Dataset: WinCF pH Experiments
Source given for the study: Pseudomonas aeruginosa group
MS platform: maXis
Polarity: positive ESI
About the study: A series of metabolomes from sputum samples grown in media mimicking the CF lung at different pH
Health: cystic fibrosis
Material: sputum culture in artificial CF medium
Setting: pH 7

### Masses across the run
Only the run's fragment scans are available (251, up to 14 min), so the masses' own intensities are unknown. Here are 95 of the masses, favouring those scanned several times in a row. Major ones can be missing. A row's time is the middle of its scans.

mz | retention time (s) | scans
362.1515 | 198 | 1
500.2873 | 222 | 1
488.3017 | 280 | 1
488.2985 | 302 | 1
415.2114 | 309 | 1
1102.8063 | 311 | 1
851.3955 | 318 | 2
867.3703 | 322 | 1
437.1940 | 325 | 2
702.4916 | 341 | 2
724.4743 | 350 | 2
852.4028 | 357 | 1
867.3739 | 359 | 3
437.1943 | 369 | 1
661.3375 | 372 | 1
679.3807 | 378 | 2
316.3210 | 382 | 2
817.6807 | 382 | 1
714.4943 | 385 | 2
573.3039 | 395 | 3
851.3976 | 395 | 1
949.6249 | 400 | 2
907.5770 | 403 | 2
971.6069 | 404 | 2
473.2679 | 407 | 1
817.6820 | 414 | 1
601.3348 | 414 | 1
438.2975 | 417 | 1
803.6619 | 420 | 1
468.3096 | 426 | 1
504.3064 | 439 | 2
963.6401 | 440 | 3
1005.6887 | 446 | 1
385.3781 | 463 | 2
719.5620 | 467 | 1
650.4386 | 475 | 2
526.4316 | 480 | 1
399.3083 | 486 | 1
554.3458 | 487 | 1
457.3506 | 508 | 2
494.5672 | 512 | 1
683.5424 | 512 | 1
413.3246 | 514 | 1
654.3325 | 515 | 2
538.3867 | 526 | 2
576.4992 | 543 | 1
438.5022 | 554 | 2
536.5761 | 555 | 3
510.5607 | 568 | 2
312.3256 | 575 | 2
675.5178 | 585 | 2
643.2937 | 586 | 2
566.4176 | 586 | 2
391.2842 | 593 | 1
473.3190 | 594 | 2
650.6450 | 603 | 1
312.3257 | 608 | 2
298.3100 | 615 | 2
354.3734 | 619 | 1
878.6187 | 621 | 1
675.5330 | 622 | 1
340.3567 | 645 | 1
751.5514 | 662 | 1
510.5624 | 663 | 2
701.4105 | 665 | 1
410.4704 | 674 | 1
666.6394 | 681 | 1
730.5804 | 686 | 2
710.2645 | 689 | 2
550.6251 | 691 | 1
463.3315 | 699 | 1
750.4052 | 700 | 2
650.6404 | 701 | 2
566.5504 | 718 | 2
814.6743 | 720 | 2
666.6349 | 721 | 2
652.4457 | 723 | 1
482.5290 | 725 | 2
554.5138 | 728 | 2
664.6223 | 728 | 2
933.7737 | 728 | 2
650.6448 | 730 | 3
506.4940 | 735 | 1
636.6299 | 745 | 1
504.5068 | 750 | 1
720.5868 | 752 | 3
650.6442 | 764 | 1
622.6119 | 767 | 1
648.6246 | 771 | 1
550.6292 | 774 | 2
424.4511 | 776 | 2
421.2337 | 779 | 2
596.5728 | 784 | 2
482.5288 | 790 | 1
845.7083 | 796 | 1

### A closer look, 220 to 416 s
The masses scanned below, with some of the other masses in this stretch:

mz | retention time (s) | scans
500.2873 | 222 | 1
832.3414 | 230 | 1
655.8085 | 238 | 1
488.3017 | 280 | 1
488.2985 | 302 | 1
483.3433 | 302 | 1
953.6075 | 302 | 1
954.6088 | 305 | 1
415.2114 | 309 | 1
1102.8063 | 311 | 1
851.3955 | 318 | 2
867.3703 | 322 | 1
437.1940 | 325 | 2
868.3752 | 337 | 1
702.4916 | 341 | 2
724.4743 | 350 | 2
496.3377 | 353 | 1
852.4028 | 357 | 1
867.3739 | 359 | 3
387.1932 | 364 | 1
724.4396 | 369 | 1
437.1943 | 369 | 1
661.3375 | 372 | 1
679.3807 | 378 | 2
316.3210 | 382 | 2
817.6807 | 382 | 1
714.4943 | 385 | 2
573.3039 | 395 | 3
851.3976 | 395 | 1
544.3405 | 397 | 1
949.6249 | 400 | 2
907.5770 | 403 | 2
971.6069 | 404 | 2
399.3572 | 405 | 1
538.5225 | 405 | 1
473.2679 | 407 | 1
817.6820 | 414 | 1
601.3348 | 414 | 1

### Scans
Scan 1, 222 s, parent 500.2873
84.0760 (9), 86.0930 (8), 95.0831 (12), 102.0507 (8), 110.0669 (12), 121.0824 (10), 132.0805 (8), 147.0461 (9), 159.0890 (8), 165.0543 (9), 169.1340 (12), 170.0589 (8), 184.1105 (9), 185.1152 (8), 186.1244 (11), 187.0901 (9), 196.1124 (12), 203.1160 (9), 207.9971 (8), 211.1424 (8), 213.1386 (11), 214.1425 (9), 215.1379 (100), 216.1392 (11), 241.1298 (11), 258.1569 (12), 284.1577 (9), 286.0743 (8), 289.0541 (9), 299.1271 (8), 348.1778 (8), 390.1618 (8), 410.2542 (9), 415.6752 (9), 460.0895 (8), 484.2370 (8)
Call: Low-mass fragments fit 169.1340 C9H17N2O+, 132.0805 C9H10N+. No formula scored well. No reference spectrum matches.

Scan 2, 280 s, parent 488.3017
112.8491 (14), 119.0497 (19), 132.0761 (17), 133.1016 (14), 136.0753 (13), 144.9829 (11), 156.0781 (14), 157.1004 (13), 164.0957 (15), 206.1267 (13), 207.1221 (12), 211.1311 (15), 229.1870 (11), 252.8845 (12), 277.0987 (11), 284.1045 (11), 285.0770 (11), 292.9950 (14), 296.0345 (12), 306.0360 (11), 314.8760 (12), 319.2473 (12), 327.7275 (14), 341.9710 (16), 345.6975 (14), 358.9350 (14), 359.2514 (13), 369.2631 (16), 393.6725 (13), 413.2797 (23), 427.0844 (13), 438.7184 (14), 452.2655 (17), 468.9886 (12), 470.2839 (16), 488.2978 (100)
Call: Best ion formula, uncertain: C26H43NNaO6+. A better scan would help confirm this.

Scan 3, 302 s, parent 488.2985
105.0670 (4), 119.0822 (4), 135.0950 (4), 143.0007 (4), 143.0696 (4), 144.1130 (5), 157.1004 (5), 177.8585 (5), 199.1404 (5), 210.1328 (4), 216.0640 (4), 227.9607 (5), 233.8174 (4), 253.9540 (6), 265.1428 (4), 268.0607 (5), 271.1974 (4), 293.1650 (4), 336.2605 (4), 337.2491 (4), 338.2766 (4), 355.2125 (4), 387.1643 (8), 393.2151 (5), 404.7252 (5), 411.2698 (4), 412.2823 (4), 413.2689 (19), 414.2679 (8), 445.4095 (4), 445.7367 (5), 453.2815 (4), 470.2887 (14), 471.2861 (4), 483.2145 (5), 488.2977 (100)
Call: Neutral losses: H2O to 470.2887. Fragment formulas: 470.2887 C26H41NNaO5+, 413.2689 C26H37O4+. Best ion formula, uncertain: C26H43NNaO6+.

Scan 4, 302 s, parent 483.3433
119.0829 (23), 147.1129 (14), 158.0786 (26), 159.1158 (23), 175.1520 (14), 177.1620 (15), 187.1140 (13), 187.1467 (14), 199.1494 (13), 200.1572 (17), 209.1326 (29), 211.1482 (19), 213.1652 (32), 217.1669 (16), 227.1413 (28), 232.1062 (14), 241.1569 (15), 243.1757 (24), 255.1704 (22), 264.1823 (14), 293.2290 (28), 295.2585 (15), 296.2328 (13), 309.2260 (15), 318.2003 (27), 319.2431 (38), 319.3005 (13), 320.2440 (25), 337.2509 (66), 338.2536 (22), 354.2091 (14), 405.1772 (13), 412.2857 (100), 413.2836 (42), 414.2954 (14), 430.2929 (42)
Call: Tentatively glycocholic acid, CC(CCC(=O)NCC(=O)O)C1CCC2C3C(O)CC4CC(O)CCC4(C)C3CC(O)C12C (C26H43NO6, [M+NH4]+). Likely class: Steroids and steroid derivatives.
Structure candidates for C26H43NO6 [M+NH4]+, most likely first:
  0.61 glycocholic acid, CC(CCC(=O)NCC(=O)O)C1CCC2C3C(O)CC4CC(O)CCC4(C)C3CC(O)C12C
  0.07 CC(CCC(=O)NCC(=O)O)C1CCC2C3(O)CCC4CC(O)CCC4(C)C3CC(O)C12C
  0.04 CC(CCC(=O)NCC(=O)O)C1CCC2C3CC(O)C4CC(O)CCC4(C)C3CC(O)C12C
  0.28 something else

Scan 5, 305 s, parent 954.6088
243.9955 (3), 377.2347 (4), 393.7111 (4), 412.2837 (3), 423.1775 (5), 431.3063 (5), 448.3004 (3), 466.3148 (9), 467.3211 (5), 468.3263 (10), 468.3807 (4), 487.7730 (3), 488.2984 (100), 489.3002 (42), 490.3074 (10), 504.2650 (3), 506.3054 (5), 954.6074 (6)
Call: Ion formula C52H86N2NaO12+; adduct and structure open. What was isolated is the M+1 isotope of that ion.

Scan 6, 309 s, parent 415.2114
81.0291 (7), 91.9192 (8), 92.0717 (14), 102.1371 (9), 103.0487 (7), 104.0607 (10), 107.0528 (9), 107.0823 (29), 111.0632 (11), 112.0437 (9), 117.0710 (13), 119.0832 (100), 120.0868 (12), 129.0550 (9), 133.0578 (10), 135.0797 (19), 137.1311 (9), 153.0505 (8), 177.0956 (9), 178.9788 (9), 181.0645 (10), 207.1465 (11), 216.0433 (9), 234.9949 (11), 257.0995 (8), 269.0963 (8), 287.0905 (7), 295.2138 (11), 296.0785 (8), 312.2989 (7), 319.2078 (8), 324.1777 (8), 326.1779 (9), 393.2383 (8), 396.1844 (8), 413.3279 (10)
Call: Ion formula C24H31O6+; adduct and structure open. A better scan would help confirm this. Much of the strong signal is not assigned to this ion.

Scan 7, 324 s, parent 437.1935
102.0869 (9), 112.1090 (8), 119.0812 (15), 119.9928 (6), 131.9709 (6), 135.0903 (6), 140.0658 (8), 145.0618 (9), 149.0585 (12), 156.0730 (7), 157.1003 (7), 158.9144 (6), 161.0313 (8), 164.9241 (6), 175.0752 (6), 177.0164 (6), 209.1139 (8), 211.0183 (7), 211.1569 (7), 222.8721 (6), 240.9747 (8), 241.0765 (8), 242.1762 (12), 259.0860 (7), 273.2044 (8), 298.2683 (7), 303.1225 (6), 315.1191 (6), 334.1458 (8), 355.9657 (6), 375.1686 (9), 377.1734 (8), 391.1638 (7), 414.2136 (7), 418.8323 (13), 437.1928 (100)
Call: Neutral losses: C2H4O2 to 377.1734. Best ion formula, uncertain: C24H30NaO6+. A better scan would help confirm this.

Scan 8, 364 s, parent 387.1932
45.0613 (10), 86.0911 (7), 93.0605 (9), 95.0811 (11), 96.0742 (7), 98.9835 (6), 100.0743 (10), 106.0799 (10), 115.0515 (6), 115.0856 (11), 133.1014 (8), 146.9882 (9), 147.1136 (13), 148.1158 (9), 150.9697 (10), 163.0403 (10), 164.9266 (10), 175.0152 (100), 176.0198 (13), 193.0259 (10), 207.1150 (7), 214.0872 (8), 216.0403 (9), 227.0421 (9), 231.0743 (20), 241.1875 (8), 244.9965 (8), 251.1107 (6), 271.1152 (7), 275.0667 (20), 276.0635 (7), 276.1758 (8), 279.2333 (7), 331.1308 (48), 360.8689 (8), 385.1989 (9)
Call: Neutral losses: C4H8 to 331.1308. Best ion formula, uncertain: C21H27N2O5+. A better scan would help confirm this.

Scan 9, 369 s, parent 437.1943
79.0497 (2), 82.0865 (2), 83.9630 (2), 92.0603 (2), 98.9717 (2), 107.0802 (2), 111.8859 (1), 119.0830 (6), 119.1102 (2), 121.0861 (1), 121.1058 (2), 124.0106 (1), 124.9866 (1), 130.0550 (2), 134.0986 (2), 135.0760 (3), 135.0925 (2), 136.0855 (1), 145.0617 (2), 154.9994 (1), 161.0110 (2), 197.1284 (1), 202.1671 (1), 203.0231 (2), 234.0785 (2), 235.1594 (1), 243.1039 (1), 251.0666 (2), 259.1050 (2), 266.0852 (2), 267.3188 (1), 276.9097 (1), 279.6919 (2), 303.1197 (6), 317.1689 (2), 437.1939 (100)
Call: Best ion formula, uncertain: C24H30NaO6+. A better scan would help confirm this.

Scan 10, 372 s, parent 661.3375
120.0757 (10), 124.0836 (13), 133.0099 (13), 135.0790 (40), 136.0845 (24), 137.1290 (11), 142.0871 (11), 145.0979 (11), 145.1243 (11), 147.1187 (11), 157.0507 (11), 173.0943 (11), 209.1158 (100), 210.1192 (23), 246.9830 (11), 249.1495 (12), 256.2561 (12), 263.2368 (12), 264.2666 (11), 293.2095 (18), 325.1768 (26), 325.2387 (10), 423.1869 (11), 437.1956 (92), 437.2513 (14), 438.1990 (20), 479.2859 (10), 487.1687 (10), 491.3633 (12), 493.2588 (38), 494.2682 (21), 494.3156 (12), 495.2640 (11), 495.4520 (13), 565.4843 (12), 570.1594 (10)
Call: Best ion formula, uncertain: C39H49O9+.

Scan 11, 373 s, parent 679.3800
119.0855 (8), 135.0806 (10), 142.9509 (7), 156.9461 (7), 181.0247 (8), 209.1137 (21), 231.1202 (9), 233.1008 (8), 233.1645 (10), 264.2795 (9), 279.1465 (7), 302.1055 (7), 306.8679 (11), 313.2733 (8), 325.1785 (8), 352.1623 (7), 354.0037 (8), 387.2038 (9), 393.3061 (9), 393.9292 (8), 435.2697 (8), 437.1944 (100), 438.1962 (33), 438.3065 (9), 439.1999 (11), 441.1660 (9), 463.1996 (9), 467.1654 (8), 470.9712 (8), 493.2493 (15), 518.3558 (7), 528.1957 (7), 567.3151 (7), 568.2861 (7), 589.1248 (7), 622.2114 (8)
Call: Low-mass fragments fit 135.0806 C9H11O+, 119.0855 C9H11+. No formula scored well. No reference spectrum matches.

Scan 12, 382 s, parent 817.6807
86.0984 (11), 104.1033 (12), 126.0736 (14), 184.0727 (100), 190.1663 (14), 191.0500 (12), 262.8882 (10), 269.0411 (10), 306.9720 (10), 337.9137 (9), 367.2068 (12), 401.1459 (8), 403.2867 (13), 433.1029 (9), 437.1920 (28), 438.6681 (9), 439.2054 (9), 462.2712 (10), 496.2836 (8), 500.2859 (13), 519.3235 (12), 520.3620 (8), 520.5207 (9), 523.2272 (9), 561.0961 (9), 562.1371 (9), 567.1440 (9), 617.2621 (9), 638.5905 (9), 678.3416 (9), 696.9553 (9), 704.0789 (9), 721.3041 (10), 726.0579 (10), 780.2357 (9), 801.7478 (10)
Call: C46H94N2O7P+; most likely C46H90NO7P as [M+NH4]+. No structure assigned.

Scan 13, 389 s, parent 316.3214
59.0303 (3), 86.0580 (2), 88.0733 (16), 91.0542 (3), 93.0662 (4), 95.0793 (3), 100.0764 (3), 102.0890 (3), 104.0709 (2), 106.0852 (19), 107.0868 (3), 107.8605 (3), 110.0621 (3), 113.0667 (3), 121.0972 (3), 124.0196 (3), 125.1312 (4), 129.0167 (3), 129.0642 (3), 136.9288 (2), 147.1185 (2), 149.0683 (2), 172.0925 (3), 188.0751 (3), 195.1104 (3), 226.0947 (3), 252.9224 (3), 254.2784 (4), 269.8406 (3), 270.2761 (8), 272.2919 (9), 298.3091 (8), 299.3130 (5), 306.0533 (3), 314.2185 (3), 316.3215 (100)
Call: Neutral losses: H2O to 298.3091. Best ion formula, uncertain: C19H42NO2+. A better scan would help confirm this.

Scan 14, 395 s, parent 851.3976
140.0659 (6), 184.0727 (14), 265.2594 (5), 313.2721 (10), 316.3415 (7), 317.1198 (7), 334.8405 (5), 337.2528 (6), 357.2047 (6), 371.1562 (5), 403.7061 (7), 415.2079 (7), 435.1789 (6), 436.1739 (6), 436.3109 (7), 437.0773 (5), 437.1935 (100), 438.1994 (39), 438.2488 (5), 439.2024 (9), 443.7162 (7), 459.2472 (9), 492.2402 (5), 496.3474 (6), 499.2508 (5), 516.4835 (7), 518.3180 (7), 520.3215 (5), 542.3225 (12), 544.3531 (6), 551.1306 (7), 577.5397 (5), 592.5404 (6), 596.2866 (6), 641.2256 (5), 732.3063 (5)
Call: Best ion formula, uncertain: C48H60NaO12+. A better scan would help confirm this.

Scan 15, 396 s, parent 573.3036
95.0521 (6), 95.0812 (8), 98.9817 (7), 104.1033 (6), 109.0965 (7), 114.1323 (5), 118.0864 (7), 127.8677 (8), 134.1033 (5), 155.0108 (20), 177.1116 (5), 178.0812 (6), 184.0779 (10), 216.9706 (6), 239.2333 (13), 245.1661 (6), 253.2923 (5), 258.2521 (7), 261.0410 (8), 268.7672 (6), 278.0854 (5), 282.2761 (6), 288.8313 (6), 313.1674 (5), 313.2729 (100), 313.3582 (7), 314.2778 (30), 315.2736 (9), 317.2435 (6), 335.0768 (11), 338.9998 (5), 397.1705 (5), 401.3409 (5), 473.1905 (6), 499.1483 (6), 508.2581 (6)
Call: Fragments: 313.2729 C19H37O3+, 177.1116 C8H17O4+, 155.0108 C3H8O5P+. A weak lead: LPI 16:0, C25H49O12P, [M+H]+.

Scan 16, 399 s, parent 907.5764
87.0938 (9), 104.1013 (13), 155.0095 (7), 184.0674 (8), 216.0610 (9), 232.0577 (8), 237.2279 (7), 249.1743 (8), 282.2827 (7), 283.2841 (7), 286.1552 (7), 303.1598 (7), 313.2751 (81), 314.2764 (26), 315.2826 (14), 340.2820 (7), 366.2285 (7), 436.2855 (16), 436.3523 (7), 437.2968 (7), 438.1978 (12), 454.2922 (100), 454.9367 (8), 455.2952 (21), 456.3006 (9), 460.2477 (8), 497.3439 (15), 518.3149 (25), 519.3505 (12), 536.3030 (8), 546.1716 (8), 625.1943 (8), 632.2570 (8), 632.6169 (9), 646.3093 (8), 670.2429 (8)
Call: Best ion formula, uncertain: C42H89N2O14P2+.

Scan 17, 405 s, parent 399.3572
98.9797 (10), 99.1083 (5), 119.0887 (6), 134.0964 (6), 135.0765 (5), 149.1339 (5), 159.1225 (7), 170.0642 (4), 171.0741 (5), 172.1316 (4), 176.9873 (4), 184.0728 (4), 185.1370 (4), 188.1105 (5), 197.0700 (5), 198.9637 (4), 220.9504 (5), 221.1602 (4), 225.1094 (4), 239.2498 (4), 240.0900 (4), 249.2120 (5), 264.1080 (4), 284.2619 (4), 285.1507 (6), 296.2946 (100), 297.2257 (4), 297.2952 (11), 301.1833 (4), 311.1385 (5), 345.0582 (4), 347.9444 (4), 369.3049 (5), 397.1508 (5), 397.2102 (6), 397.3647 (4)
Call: Peaks explained: 296.2946 C19H38NO+, 134.0964 C9H12N+. C23H47N2O3+; most likely C23H46N2O3 as [M+H]+. No structure assigned.
Structure candidates for C23H46N2O3 [M+H]+, most likely first:
  0.49 pendecamaine, CCCCCCCCCCCCCCCC(=O)NCCC[N+](C)(C)CC(=O)[O-]
  0.51 something else

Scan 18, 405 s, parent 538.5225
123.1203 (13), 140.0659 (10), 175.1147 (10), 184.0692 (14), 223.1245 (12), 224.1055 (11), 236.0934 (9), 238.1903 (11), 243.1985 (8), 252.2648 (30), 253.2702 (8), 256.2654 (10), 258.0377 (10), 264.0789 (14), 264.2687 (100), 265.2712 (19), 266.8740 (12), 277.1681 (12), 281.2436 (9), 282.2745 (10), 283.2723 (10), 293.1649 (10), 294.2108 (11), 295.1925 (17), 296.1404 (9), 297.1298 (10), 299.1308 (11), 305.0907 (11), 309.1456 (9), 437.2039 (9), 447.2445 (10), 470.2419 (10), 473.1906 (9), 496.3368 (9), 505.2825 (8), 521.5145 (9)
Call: A weak lead: Cer 34:1;O2, C34H67NO3, [M+H]+. Much of the strong signal is not assigned to this ion.

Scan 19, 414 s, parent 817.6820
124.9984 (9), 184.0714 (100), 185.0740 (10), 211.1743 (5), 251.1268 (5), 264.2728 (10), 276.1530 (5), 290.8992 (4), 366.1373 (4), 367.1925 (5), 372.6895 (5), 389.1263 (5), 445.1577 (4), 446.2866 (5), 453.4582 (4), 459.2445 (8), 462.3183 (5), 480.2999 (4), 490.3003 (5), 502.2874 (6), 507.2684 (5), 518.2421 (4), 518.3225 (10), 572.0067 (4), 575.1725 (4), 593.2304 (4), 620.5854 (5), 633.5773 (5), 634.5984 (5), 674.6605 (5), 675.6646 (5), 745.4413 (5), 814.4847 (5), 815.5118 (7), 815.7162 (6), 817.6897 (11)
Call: Best ion formula, uncertain: C46H94N2O7P+. A better scan would help confirm this.

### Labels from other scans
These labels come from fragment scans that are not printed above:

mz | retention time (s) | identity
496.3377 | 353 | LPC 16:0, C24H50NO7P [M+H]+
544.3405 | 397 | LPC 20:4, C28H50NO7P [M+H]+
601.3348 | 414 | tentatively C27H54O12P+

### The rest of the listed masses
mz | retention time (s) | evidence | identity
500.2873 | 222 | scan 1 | unknown
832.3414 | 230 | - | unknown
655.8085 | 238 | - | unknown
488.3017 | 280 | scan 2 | tentatively C26H43NNaO6+
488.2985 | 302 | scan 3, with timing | probably [M+Na]+ of the molecule that gives 483.3433 (tentatively glycocholic acid)
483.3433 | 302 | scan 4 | tentatively glycocholic acid, C26H43NO6 [M+NH4]+
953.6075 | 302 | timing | probably [2M+Na]+ of the molecule that gives 483.3433 (tentatively glycocholic acid)
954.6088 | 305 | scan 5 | perhaps an isotope peak of C52H86N2NaO12+
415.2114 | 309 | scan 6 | probably C24H31O6+ (the spectrum may be mixed)
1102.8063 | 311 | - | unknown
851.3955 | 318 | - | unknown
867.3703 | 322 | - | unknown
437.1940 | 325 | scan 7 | tentatively C24H30NaO6+
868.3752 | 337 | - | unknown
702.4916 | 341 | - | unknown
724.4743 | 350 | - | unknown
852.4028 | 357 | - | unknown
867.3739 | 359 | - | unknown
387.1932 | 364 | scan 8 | tentatively C21H27N2O5+
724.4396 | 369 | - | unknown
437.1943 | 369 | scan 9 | tentatively C24H30NaO6+
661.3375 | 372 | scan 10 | tentatively C39H49O9+
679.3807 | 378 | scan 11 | unknown
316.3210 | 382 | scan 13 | tentatively C19H42NO2+
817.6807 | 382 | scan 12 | probably C46H90NO7P [M+NH4]+
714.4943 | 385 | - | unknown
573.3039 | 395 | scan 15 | tentatively LPI 16:0, C25H49O12P [M+H]+
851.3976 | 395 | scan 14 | tentatively C48H60NaO12+
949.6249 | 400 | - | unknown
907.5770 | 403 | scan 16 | tentatively C42H89N2O14P2+
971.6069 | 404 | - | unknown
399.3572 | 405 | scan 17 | probably C23H46N2O3 [M+H]+
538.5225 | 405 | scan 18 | tentatively Cer 34:1;O2, C34H67NO3 [M+H]+ (the spectrum may be mixed)
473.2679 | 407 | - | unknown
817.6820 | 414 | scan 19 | tentatively C46H94N2O7P+

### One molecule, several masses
- At 302 s, 3 masses probably come from one molecule, tentatively glycocholic acid (C26H43NO6): 483.3433 [M+NH4]+, 488.2985 [M+Na]+ and 953.6075 [2M+Na]+.